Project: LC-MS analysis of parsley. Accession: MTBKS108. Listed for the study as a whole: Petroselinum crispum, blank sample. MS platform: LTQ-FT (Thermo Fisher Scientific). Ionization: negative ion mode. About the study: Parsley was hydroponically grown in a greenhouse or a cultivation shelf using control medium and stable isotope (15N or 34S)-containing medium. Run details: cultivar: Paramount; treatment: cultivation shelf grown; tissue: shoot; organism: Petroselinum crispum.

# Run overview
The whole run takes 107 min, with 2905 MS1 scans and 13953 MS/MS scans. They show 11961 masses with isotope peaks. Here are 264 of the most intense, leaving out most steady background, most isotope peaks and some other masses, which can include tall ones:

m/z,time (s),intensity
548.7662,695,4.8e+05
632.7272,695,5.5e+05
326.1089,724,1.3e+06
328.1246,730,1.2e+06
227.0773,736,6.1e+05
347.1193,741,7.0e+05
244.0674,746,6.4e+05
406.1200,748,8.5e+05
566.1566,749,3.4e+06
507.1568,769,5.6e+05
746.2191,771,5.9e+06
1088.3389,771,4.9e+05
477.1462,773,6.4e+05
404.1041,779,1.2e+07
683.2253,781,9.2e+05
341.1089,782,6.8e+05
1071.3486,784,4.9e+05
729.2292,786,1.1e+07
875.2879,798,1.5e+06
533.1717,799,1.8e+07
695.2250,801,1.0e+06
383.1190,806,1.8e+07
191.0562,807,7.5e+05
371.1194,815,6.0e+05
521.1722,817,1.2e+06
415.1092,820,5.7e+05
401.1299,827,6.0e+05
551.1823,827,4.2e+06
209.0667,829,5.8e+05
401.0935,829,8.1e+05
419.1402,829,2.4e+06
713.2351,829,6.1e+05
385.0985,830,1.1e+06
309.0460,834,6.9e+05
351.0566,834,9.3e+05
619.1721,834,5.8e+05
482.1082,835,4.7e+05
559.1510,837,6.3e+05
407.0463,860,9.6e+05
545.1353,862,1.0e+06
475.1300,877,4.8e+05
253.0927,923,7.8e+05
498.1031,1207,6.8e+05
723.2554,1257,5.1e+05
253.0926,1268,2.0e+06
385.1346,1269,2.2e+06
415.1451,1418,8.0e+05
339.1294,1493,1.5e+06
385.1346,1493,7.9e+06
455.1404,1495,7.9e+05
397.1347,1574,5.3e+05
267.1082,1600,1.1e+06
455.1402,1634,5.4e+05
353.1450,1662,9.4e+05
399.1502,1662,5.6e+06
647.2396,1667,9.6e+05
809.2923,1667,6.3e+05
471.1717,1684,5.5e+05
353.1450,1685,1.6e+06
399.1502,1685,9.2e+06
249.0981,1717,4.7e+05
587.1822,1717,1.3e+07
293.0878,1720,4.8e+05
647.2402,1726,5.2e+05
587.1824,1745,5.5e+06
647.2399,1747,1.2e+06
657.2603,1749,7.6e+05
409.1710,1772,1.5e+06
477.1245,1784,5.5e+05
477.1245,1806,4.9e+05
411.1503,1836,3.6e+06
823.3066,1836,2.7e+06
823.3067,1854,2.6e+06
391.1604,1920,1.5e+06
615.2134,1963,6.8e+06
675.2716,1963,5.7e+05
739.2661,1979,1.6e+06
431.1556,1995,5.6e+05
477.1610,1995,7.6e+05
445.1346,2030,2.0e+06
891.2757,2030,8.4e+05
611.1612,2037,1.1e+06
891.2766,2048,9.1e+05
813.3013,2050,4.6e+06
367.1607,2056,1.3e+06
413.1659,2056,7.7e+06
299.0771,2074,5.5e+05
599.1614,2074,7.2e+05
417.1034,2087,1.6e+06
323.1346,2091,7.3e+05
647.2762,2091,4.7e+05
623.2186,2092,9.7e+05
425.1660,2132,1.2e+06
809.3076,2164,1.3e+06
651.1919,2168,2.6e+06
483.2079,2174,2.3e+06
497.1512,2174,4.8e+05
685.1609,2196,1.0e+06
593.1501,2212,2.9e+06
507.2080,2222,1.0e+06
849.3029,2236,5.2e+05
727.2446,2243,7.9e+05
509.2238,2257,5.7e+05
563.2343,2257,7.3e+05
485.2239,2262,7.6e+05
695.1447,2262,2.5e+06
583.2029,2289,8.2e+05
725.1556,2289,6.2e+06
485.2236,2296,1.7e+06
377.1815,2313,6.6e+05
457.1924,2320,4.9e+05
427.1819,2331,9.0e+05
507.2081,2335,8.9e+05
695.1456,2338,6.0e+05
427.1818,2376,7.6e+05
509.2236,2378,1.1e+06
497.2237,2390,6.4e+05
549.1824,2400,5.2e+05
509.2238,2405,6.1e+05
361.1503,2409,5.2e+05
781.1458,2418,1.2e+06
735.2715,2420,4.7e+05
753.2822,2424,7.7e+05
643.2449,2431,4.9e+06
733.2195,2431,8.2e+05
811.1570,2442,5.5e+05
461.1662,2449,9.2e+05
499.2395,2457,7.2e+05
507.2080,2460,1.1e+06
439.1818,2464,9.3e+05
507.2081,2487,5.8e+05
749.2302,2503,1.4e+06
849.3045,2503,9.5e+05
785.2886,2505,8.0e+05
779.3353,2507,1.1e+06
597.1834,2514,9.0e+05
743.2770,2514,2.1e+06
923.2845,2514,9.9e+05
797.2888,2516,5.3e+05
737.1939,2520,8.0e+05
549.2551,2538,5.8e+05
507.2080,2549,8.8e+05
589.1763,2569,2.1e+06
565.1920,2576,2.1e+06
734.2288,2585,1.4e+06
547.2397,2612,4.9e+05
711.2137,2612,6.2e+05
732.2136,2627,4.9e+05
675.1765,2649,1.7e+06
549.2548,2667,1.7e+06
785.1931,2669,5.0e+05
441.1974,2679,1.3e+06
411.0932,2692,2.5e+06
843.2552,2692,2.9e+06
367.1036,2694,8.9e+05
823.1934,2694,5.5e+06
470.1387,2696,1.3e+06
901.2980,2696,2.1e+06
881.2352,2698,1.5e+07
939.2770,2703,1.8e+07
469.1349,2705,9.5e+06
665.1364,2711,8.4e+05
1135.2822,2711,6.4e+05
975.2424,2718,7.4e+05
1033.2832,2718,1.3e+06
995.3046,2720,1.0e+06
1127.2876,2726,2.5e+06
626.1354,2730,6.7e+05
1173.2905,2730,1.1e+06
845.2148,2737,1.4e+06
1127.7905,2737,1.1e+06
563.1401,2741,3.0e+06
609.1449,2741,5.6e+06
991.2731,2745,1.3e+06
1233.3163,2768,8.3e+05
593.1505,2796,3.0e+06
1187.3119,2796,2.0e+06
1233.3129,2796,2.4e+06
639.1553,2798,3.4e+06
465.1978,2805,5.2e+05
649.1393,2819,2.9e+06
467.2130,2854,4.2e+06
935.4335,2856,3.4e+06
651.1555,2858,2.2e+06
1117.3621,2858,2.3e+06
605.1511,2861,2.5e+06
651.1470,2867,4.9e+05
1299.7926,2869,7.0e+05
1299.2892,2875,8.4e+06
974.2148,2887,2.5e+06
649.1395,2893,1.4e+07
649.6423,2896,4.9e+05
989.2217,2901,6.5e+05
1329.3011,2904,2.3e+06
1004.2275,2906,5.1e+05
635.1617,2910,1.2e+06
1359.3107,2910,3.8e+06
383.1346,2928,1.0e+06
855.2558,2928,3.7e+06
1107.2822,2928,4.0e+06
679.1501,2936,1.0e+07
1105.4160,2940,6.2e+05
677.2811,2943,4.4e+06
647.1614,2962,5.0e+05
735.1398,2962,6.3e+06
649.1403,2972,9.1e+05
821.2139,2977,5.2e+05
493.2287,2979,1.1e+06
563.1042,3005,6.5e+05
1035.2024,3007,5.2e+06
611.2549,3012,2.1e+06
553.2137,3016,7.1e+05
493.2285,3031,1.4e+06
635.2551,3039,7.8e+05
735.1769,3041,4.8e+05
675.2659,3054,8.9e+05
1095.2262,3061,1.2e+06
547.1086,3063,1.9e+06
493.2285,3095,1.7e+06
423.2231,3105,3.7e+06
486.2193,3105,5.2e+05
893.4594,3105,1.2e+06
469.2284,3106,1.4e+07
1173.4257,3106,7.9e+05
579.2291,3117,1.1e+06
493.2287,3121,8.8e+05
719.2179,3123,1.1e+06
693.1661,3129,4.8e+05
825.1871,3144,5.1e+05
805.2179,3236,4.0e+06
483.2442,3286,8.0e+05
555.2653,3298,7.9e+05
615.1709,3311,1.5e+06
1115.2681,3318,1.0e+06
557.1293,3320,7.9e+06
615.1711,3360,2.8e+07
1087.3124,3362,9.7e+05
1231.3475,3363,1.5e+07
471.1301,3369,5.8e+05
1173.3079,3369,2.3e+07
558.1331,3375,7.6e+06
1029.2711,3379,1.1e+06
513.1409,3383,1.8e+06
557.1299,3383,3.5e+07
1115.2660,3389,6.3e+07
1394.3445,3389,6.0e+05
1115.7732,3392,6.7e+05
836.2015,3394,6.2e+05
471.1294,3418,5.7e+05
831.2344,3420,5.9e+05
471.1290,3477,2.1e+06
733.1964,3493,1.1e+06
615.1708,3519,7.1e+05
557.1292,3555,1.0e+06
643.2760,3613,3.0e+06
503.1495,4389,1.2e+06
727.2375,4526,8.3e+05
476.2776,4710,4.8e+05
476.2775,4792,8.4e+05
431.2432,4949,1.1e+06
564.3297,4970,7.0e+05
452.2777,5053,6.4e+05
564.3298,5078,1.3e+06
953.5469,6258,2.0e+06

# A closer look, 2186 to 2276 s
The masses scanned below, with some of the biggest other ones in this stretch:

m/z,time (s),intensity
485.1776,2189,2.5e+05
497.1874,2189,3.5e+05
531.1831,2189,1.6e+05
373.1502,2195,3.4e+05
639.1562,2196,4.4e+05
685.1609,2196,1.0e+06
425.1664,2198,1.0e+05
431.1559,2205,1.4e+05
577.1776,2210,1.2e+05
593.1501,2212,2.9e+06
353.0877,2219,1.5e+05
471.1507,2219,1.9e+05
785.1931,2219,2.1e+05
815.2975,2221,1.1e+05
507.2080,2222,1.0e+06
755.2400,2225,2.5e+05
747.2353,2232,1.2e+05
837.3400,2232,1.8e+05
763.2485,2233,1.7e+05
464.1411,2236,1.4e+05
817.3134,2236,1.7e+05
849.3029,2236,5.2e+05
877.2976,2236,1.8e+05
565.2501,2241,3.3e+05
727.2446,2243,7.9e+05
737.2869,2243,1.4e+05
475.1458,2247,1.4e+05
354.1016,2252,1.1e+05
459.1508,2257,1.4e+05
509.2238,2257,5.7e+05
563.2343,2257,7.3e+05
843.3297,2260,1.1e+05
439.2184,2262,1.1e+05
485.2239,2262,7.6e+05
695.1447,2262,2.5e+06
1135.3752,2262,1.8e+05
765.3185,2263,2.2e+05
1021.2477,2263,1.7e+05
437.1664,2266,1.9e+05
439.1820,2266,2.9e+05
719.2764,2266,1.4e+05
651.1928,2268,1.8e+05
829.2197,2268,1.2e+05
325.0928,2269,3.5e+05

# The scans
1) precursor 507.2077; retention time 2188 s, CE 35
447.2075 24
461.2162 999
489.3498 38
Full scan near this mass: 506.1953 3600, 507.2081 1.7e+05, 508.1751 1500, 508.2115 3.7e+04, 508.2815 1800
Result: The ion is C22H35O13-. A better scan would help confirm this. Some main peaks are unassigned, so the spectrum may be mixed.

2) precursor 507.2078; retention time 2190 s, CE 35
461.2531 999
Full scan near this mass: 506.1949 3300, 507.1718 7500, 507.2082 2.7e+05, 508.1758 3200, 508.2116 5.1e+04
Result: The ion is C22H35O13-. A better scan would help confirm this. Some main peaks are unassigned, so the spectrum may be mixed.

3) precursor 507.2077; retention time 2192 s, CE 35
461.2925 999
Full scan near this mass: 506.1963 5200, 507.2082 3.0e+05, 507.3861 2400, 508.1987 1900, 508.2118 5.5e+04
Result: The ion is C22H35O13-. A better scan would help confirm this. Some main peaks are unassigned, so the spectrum may be mixed.

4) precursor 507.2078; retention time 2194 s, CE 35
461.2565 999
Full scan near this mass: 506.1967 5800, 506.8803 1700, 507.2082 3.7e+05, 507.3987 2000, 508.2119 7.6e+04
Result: The ion is C22H35O13-. A better scan would help confirm this. Some main peaks are unassigned, so the spectrum may be mixed.

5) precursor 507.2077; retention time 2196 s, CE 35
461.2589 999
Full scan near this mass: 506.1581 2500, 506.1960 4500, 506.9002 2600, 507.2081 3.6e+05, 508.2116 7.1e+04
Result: The ion is C22H35O13-. A better scan would help confirm this. Some main peaks are unassigned, so the spectrum may be mixed.

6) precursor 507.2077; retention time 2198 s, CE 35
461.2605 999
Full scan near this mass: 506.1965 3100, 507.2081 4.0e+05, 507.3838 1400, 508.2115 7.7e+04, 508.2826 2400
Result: The ion is C22H35O13-. A better scan would help confirm this. Some main peaks are unassigned, so the spectrum may be mixed.

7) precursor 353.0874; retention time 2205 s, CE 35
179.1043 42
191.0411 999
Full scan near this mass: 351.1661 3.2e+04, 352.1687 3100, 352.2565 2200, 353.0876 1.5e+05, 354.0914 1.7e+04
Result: The ion is C16H17O9-. A better scan would help confirm this.

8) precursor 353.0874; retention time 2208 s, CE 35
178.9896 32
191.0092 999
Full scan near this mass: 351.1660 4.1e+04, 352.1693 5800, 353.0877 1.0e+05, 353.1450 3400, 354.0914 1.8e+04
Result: The ion is C16H17O9-. A better scan would help confirm this. Some main peaks are unassigned, so the spectrum may be mixed.

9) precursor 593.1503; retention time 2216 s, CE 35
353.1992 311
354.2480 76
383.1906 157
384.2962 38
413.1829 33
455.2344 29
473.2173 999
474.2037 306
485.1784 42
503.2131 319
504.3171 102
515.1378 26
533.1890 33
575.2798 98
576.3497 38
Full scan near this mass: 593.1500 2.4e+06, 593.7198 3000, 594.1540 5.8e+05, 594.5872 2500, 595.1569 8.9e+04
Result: The ion is C27H29O15-. A better scan would help confirm this. Some main peaks are unassigned, so the spectrum may be mixed.

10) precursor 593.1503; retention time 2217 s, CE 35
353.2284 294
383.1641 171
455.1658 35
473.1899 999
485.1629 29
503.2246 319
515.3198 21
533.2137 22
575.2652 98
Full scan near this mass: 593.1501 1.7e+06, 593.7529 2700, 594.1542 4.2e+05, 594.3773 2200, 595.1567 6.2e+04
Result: The ion is C27H29O15-. A better scan would help confirm this. Some main peaks are unassigned, so the spectrum may be mixed.

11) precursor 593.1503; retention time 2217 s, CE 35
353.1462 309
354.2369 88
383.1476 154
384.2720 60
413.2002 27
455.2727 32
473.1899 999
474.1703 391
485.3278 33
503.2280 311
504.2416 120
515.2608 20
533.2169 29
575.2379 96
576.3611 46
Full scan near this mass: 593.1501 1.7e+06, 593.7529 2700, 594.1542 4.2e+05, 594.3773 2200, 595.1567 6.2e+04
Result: The ion is C27H29O15-. A better scan would help confirm this. Some main peaks are unassigned, so the spectrum may be mixed.

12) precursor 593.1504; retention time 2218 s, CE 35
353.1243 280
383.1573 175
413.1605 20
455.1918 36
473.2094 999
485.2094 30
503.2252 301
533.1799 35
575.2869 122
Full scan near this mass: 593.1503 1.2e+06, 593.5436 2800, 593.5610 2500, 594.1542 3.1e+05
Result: The ion is C27H29O15-. A better scan would help confirm this. Some main peaks are unassigned, so the spectrum may be mixed.

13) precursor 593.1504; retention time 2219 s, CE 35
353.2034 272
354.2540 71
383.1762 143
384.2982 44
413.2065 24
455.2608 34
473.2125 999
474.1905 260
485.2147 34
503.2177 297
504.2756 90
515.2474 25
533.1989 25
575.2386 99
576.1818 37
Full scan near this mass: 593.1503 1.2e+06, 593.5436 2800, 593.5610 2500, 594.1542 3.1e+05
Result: The ion is C27H29O15-. A better scan would help confirm this. Some main peaks are unassigned, so the spectrum may be mixed.

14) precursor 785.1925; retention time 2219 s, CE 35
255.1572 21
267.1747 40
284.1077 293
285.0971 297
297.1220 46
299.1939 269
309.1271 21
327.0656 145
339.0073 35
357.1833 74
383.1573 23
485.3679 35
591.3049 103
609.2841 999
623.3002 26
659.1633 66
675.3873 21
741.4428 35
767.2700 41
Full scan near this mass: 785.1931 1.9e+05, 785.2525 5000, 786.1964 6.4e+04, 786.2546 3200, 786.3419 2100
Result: Ion formula probably C37H37O19-. A better scan would help confirm this. Some main peaks are unassigned, so the spectrum may be mixed.

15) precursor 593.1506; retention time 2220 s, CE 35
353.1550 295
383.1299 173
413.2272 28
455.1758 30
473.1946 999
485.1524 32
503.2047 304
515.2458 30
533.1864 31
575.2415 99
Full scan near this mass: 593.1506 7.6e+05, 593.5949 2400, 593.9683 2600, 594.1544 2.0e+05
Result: The ion is C27H29O15-. A better scan would help confirm this. Some main peaks are unassigned, so the spectrum may be mixed.

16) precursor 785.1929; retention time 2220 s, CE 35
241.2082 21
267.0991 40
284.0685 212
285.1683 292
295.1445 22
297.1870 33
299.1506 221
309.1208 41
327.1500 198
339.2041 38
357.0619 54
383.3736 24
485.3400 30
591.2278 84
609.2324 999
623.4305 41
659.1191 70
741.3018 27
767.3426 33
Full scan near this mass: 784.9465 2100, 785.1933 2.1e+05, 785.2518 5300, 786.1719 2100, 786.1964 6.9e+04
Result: Ion formula probably C37H37O19-. A better scan would help confirm this.

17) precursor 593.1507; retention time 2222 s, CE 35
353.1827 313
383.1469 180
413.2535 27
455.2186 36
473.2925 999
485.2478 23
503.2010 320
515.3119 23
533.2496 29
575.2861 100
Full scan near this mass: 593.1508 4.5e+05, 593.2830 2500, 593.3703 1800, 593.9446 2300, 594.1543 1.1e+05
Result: The ion is C27H29O15-. A better scan would help confirm this. Some main peaks are unassigned, so the spectrum may be mixed.

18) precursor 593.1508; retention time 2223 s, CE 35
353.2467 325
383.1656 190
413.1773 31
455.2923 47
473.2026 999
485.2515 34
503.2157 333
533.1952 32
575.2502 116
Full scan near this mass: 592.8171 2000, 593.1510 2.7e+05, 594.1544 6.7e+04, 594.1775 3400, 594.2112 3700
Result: Ion formula probably C27H29O15-. A better scan would help confirm this. Some main peaks are unassigned, so the spectrum may be mixed.

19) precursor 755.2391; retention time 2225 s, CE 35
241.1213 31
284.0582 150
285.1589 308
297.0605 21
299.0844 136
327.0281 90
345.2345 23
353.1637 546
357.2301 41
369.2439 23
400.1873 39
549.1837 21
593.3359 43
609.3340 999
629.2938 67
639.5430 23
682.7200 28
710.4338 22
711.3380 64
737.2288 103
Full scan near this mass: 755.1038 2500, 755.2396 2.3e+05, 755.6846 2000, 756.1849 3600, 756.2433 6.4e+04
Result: Ion formula probably C34H43O19-. A better scan would help confirm this. Some main peaks are unassigned, so the spectrum may be mixed.

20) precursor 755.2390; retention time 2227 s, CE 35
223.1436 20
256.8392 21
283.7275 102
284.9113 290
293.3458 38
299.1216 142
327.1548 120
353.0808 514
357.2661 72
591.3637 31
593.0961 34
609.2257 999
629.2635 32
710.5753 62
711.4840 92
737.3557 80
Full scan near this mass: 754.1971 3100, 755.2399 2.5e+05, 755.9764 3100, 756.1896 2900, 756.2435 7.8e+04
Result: Ion formula probably C34H43O19-.

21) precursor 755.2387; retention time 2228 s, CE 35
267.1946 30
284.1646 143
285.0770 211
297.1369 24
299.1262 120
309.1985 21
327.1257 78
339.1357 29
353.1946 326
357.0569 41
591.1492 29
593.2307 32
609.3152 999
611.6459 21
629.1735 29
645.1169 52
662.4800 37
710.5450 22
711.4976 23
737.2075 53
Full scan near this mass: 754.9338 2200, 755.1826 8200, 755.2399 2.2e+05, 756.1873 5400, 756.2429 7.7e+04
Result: Ion formula probably C34H43O19-. A better scan would help confirm this. Some main peaks are unassigned, so the spectrum may be mixed.

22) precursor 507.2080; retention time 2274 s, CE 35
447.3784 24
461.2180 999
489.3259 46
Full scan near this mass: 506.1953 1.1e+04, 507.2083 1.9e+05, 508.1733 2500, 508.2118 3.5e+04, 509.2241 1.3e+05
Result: Ion formula probably C22H35O13-. A better scan would help confirm this. Some main peaks are unassigned, so the spectrum may be mixed.

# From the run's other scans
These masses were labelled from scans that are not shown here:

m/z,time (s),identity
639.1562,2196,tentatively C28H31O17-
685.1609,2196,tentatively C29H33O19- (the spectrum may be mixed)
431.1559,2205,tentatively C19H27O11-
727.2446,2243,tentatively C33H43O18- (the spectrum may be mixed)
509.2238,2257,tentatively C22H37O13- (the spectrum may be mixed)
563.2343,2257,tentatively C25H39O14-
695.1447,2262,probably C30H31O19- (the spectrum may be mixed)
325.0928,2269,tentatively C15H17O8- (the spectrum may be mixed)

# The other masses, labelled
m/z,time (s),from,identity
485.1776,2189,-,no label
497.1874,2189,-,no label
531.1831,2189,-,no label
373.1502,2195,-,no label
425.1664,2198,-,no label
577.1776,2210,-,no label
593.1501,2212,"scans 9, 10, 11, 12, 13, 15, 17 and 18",probably C27H29O15- (the spectrum may be mixed)
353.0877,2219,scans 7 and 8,probably C16H17O9-
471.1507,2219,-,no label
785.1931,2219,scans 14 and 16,tentatively C37H37O19- (the spectrum may be mixed)
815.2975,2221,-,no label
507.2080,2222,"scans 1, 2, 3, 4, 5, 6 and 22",probably C22H35O13- (the spectrum may be mixed)
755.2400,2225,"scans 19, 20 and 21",tentatively C34H43O19- (the spectrum may be mixed)
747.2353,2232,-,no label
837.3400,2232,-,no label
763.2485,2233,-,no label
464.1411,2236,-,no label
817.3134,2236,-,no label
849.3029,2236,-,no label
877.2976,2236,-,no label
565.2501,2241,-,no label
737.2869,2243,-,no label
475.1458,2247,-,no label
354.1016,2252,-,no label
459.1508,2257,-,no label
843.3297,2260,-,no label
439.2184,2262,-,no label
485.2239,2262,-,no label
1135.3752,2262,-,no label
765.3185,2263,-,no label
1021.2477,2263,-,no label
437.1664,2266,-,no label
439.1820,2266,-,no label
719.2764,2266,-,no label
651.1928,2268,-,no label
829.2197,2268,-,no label